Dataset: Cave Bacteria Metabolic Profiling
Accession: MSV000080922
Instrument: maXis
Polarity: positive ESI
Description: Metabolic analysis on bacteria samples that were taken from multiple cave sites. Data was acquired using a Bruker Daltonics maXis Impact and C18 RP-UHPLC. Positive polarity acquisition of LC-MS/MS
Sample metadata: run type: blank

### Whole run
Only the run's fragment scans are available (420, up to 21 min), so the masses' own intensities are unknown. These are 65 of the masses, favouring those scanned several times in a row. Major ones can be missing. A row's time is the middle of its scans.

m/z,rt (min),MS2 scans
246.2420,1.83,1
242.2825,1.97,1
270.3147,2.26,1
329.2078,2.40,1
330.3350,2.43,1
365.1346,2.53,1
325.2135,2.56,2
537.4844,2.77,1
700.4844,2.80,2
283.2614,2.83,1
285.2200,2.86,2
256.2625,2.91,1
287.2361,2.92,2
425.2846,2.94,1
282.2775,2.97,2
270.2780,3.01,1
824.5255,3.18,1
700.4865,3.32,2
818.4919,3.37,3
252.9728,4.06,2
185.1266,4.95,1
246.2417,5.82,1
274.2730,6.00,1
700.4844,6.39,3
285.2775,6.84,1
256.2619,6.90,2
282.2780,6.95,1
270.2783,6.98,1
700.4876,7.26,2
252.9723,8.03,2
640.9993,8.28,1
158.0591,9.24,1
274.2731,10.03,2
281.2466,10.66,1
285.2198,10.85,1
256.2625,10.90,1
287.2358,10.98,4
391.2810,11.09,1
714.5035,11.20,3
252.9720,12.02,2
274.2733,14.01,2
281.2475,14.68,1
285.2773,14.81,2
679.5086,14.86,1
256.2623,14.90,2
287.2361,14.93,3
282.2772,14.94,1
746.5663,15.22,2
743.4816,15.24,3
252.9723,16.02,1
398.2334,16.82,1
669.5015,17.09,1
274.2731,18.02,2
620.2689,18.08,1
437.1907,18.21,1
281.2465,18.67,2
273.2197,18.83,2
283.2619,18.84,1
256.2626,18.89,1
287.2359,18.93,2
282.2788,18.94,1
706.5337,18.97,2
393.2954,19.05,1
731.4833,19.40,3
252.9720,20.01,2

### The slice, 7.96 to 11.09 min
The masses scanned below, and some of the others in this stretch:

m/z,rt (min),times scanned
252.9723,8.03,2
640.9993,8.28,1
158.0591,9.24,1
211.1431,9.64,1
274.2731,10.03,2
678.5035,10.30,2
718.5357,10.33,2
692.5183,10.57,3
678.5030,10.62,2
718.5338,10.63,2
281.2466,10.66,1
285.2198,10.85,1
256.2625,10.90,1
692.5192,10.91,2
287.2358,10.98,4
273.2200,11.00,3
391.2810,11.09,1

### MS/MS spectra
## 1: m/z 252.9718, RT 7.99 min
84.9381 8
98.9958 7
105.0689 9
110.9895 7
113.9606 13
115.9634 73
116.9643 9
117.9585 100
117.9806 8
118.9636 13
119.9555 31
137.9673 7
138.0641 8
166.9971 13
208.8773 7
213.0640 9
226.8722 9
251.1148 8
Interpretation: Reads as inorganic or metal-containing ion. A better scan would help confirm this.

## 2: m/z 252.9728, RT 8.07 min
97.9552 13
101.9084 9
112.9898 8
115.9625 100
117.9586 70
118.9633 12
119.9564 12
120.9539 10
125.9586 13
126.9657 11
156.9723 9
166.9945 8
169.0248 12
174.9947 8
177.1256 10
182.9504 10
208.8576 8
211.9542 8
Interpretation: Reads as inorganic or metal-containing ion. A better scan would help confirm this.

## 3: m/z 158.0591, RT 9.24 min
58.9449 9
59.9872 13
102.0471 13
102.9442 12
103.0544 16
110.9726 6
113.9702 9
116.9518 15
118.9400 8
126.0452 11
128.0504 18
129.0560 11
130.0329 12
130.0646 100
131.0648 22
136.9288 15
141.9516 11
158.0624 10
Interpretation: Losses from the precursor: CO to 130.0646. Candidate ion formulas, none certain: C10H8NO+, score 0.82. Under C10H8NO+: peaks explained: 130.0646 C9H8N+, 128.0504 C9H6N+, 103.0544 C8H7+.

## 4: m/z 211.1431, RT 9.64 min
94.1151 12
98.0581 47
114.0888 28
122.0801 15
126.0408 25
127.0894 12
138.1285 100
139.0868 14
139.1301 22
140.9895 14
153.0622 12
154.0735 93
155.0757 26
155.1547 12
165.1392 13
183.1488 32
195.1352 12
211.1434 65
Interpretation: [M+H]+ of C11H18N2O2; a weak lead is Cyclo(proline-leucine), CC(C)CC1NC(=O)C2CCCN2C1=O or something close to it.

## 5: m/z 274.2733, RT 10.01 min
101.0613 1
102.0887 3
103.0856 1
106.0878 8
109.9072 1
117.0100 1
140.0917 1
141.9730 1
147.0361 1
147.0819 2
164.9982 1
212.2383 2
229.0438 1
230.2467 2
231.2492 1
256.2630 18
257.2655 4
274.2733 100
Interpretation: Ion formula probably C16H36NO2+.
Candidates, with the chance of each:
  Palmitic acid, CCCCCCCCCCCCCCCC(=O)O as [M+NH4]+, p=24%
  Lauryldiethanolamine, CCCCCCCCCCCCN(CCO)CCO as [M+H]+, p=4%
  other, p=72%
Annotated peaks:
  101.0613 = C5H9O2+
  106.0878 = C4H12NO2+ (C12H24 lost)
  212.2383 = C14H30N+ (C2H6O2 lost)
  230.2467 = C14H32NO+ (C2H4O lost)
  256.2630 = C16H34NO+ (H2O lost)
  274.2733 = precursor

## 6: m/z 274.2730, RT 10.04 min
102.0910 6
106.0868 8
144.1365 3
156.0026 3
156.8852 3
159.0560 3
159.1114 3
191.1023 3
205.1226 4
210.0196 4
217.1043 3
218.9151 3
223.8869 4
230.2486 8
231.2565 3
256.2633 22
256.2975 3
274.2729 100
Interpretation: Ion formula probably C16H36NO2+.

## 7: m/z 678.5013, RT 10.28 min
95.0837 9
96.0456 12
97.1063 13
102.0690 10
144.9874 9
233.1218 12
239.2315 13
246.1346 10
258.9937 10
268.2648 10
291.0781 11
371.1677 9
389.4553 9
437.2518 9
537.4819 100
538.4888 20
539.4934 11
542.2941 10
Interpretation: Likely formula C36H72NO8P ([M+H]+, ion C36H73NO8P+). Class: Glycerophospholipids.
Annotated peaks:
  95.0837 = C7H11+
  96.0456 = C5H6NO+
  246.1346 = C11H20NO5+
  268.2648 = C17H34NO+

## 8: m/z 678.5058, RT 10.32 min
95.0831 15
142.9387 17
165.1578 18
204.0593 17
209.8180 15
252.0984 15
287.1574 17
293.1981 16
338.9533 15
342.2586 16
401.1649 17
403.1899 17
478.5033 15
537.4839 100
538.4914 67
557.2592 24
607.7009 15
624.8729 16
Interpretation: Level 3: PE 31:0 | C36H72NO8P | [M+H]+.
Annotated peaks:
  252.0984 = C9H19NO5P+
  478.5033 = C32H64NO+

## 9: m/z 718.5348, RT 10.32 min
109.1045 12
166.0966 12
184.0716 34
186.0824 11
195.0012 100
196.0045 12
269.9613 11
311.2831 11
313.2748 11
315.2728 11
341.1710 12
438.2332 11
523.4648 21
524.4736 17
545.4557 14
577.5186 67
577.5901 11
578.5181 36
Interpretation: Ion formula probably C39H77NO8P+. Class: Glycerophospholipids.
Annotated peaks:
  184.0716 = C5H15NO4P+
  313.2748 = C19H37O3+
  577.5186 = C37H69O4+ (C2H8NO4P lost)
  578.5181 = C36H68NO4+ (C3H9O4P lost)

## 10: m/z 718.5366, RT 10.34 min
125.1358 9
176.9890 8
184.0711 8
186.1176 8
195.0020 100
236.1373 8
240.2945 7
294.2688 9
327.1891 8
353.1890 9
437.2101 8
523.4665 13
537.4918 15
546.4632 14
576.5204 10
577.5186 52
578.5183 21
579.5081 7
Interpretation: Ion formula probably C39H77NO8P+. Class: Glycerophospholipids.
Annotated peaks:
  537.4918 = C34H65O4+ (C5H12NO4P lost)
  546.4632 = C31H65NO4P+ (C8H12O4 lost)
  577.5186 = C37H69O4+ (C2H8NO4P lost)
  578.5183 = C36H68NO4+ (C3H9O4P lost)
  579.5081 = C33H72O5P+ (C6H5NO3 lost)

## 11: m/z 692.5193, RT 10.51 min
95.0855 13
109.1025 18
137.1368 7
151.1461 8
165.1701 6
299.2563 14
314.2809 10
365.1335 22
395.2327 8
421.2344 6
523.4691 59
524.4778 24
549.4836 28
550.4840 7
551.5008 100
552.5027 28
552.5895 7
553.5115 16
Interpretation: Fragments are those of a phosphatidylethanolamine. Mass fits PE 32:0, C37H74NO8P, as [M+H]+.
Annotated peaks:
  95.0855 = C7H11+
  109.1025 = C8H13+
  299.2563 = C18H35O3+
  421.2344 = C20H38O7P+
  524.4778 = C36H62NO+
  551.5008 = C35H67O4+ (C2H8NO4P lost)

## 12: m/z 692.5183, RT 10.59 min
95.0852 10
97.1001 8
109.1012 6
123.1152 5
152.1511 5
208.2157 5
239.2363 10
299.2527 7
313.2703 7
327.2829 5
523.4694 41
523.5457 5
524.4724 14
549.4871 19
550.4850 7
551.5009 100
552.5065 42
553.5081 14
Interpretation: Lipid: PE 32:0 (C37H74NO8P, [M+H]+).
Annotated peaks:
  95.0852 = C7H11+
  97.1001 = C7H13+
  109.1012 = C8H13+
  123.1152 = C9H15+
  239.2363 = C16H31O+
  313.2703 = C19H37O3+
  523.5457 = C35H71O2+ (C2H4NO6P lost)
  549.4871 = C35H65O4+
  550.4850 = C34H64NO4+
  551.5009 = C35H67O4+ (C2H8NO4P lost)

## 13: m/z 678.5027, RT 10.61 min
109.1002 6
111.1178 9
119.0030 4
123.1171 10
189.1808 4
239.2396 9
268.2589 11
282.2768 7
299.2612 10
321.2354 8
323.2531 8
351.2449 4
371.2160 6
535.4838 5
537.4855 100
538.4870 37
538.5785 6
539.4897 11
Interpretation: Level 3: PE 31:0 | C36H72NO8P | [M+H]+.
Annotated peaks:
  109.1002 = C8H13+
  111.1178 = C8H15+
  123.1171 = C9H15+
  239.2396 = C16H31O+
  282.2768 = C18H36NO+
  535.4838 = C31H68O4P+ (C5H5NO4 lost)
  537.4855 = C34H65O4+ (C2H8NO4P lost)

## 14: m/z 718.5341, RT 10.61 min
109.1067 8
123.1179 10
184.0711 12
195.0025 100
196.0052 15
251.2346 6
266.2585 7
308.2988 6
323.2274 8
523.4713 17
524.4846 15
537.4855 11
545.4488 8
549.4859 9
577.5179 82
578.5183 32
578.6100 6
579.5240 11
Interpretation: Ion formula probably C39H77NO8P+. Class: Glycerophospholipids.
Annotated peaks:
  123.1179 = C9H15+
  251.2346 = C17H31O+
  523.4713 = C33H63O4+ (C6H14NO4P lost)
  524.4846 = C36H62NO+
  577.5179 = C37H69O4+ (C2H8NO4P lost)

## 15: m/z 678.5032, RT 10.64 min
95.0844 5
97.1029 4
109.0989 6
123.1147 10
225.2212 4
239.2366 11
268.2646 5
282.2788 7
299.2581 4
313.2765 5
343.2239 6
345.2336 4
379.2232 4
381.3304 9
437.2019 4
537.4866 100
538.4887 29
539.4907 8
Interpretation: Level 3: PE 31:0 | C36H72NO8P | [M+H]+.
Annotated peaks:
  95.0844 = C7H11+
  97.1029 = C7H13+
  225.2212 = C15H29O+
  239.2366 = C16H31O+
  268.2646 = C17H34NO+
  282.2788 = C18H36NO+
  299.2581 = C18H35O3+
  379.2232 = C18H36O6P+
  537.4866 = C34H65O4+ (C2H8NO4P lost)

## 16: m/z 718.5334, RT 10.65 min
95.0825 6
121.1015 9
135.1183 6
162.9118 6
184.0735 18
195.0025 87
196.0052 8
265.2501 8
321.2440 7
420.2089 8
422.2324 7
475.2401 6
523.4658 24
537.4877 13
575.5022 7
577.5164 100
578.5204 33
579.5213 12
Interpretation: Ion formula probably C39H77NO8P+. Class: Glycerophospholipids.
Annotated peaks:
  121.1015 = C9H13+
  135.1183 = C10H15+
  184.0735 = C5H15NO4P+
  265.2501 = C18H33O+
  321.2440 = C20H33O3+
  422.2324 = C19H37NO7P+
  537.4877 = C34H65O4+ (C5H12NO4P lost)
  577.5164 = C37H69O4+ (C2H8NO4P lost)

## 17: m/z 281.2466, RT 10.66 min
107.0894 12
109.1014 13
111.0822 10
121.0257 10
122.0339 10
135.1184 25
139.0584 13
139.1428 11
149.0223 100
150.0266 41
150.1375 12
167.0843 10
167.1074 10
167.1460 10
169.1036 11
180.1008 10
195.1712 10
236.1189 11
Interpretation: Fragments with one fitting formula: 135.1184 C10H15+, 111.0822 C7H11O+.

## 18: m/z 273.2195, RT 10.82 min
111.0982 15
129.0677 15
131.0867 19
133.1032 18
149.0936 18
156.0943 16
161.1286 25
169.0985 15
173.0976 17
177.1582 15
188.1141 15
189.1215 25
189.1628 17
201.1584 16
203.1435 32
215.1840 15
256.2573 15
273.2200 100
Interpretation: Ion formula probably C19H29O+. A better scan would help confirm this. Some main peaks are unassigned, so the spectrum may be mixed.

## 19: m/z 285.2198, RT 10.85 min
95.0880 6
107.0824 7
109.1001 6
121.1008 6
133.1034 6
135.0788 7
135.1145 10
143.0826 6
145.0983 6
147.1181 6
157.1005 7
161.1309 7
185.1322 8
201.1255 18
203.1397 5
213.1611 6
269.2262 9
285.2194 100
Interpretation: Ion formula probably C20H29O+. A better scan would help confirm this.
Annotated peaks:
  109.1001 = C8H13+ (C12H16O lost)
  121.1008 = C9H13+ (C11H16O lost)
  135.0788 = C9H11O+ (C11H18 lost)
  147.1181 = C11H15+ (C9H14O lost)
  157.1005 = C12H13+ (C8H16O lost)
  161.1309 = C12H17+ (C8H12O lost)
  185.1322 = C14H17+ (C6H12O lost)
  201.1255 = C14H17O+ (C6H12 lost)
  285.2194 = precursor

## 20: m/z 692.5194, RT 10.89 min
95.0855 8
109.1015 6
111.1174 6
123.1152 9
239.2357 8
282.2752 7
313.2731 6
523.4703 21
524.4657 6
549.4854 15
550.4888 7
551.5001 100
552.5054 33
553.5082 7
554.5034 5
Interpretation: Fragments are those of a phosphatidylethanolamine. Mass fits PE 32:0, C37H74NO8P, as [M+H]+.
Annotated peaks:
  95.0855 = C7H11+
  109.1015 = C8H13+
  111.1174 = C8H15+
  123.1152 = C9H15+
  239.2357 = C16H31O+
  313.2731 = C19H37O3+
  551.5001 = C35H67O4+ (C2H8NO4P lost)

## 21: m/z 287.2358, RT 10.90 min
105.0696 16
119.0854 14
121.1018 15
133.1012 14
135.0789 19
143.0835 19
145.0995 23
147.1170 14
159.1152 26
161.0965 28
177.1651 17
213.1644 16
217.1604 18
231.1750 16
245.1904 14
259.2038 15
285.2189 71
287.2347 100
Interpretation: The ion is C20H31O+.
Annotated peaks:
  105.0696 = C8H9+ (C12H22O lost)
  119.0854 = C9H11+ (C11H20O lost)
  121.1018 = C9H13+ (C11H18O lost)
  133.1012 = C10H13+ (C10H18O lost)
  135.0789 = C9H11O+ (C11H20 lost)
  145.0995 = C11H13+ (C9H18O lost)
  147.1170 = C11H15+ (C9H16O lost)
  159.1152 = C12H15+ (C8H16O lost)
  161.0965 = C11H13O+ (C9H18 lost)
  177.1651 = C13H21+ (C7H10O lost)
  213.1644 = C16H21+ (C4H10O lost)
  217.1604 = C15H21O+ (C5H10 lost)
  231.1750 = C16H23O+ (C4H8 lost)
  245.1904 = C17H25O+ (C3H6 lost)
  259.2038 = C18H27O+ (C2H4 lost)
  287.2347 = precursor

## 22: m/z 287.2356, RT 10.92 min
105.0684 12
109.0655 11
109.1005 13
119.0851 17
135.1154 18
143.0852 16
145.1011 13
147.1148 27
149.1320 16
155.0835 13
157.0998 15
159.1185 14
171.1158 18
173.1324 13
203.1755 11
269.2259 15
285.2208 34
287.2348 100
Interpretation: The ion is C20H31O+.
Annotated peaks:
  105.0684 = C8H9+ (C12H22O lost)
  109.0655 = C7H9O+ (C13H22 lost)
  109.1005 = C8H13+ (C12H18O lost)
  119.0851 = C9H11+ (C11H20O lost)
  135.1154 = C10H15+ (C10H16O lost)
  143.0852 = C11H11+ (C9H20O lost)
  145.1011 = C11H13+ (C9H18O lost)
  149.1320 = C11H17+ (C9H14O lost)
  157.0998 = C12H13+ (C8H18O lost)
  159.1185 = C12H15+ (C8H16O lost)
  171.1158 = C13H15+ (C7H16O lost)
  173.1324 = C13H17+ (C7H14O lost)
  269.2259 = C20H29+ (H2O lost)
  287.2348 = precursor

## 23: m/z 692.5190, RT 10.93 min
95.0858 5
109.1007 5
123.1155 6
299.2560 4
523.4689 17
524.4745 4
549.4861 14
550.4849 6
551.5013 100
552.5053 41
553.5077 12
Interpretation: PE 32:0, C37H74NO8P, [M+H]+; phosphatidylethanolamine by its class-specific fragments. Sum composition; the individual chains are not resolved.
Annotated peaks:
  95.0858 = C7H11+
  109.1007 = C8H13+
  123.1155 = C9H15+
  299.2560 = C18H35O3+
  550.4849 = C34H64NO4+
  551.5013 = C35H67O4+ (C2H8NO4P lost)

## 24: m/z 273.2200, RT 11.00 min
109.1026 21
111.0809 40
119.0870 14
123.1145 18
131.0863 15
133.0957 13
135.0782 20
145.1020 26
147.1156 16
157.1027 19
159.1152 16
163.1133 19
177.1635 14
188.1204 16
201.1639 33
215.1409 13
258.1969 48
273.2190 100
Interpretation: Ion formula probably C19H29O+.
Annotated peaks:
  109.1026 = C8H13+ (C11H16O lost)
  111.0809 = C7H11O+ (C12H18 lost)
  119.0870 = C9H11+ (C10H18O lost)
  131.0863 = C10H11+ (C9H18O lost)
  145.1020 = C11H13+ (C8H16O lost)
  147.1156 = C11H15+ (C8H14O lost)
  157.1027 = C12H13+ (C7H16O lost)
  159.1152 = C12H15+ (C7H14O lost)
  163.1133 = C11H15O+ (C8H14 lost)
  177.1635 = C13H21+ (C6H8O lost)
  201.1639 = C15H21+ (C4H8O lost)
  215.1409 = C15H19O+ (C4H10 lost)
  273.2190 = precursor

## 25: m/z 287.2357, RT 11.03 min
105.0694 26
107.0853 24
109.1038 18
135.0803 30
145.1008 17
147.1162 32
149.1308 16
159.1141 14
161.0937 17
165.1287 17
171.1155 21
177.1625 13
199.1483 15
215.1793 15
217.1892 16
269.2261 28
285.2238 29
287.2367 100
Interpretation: The ion is C20H31O+.
Annotated peaks:
  105.0694 = C8H9+ (C12H22O lost)
  107.0853 = C8H11+ (C12H20O lost)
  135.0803 = C9H11O+ (C11H20 lost)
  145.1008 = C11H13+ (C9H18O lost)
  147.1162 = C11H15+ (C9H16O lost)
  149.1308 = C11H17+ (C9H14O lost)
  165.1287 = C11H17O+ (C9H14 lost)
  171.1155 = C13H15+ (C7H16O lost)
  177.1625 = C13H21+ (C7H10O lost)
  199.1483 = C15H19+ (C5H12O lost)
  215.1793 = C16H23+ (C4H8O lost)
  269.2261 = C20H29+ (H2O lost)
  287.2367 = precursor

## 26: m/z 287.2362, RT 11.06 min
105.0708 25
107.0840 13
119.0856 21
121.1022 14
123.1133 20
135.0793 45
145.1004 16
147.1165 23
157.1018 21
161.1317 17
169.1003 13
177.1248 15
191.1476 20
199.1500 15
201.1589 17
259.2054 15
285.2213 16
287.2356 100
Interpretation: The ion is C20H31O+.
Annotated peaks:
  105.0708 = C8H9+ (C12H22O lost)
  107.0840 = C8H11+ (C12H20O lost)
  119.0856 = C9H11+ (C11H20O lost)
  121.1022 = C9H13+ (C11H18O lost)
  135.0793 = C9H11O+ (C11H20 lost)
  145.1004 = C11H13+ (C9H18O lost)
  147.1165 = C11H15+ (C9H16O lost)
  157.1018 = C12H13+ (C8H18O lost)
  161.1317 = C12H17+ (C8H14O lost)
  199.1500 = C15H19+ (C5H12O lost)
  259.2054 = C18H27O+ (C2H4 lost)
  287.2356 = precursor

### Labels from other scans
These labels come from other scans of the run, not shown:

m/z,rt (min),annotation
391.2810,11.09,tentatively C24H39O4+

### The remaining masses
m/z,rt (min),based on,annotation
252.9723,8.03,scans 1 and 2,probably an inorganic or metal-containing ion
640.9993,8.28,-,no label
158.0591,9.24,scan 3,no label
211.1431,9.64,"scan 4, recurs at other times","tentatively Cyclo(proline-leucine) or an isomer, C11H18N2O2 [M+H]+ (perhaps background, or a peak's tail)"
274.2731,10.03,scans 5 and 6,tentatively C16H36NO2+
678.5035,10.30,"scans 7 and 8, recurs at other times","PE 31:0, C36H72NO8P [M+H]+ (perhaps background, or a peak's tail)"
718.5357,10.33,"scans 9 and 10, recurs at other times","tentatively C39H77NO8P+ (perhaps background, or a peak's tail)"
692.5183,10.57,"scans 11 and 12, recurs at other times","PE 32:0, C37H74NO8P [M+H]+ (perhaps background, or a peak's tail)"
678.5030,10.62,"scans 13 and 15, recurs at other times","PE 31:0, C36H72NO8P [M+H]+ (perhaps background, or a peak's tail)"
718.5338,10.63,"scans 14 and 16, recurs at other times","tentatively C39H77NO8P+ (perhaps background, or a peak's tail)"
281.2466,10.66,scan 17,no label
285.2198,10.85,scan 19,tentatively C20H29O+
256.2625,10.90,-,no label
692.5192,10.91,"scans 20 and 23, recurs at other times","PE 32:0, C37H74NO8P [M+H]+ (perhaps background, or a peak's tail)"
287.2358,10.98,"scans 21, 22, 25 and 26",C20H31O+
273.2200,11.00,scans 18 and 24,tentatively C19H29O+ (the spectrum may be mixed)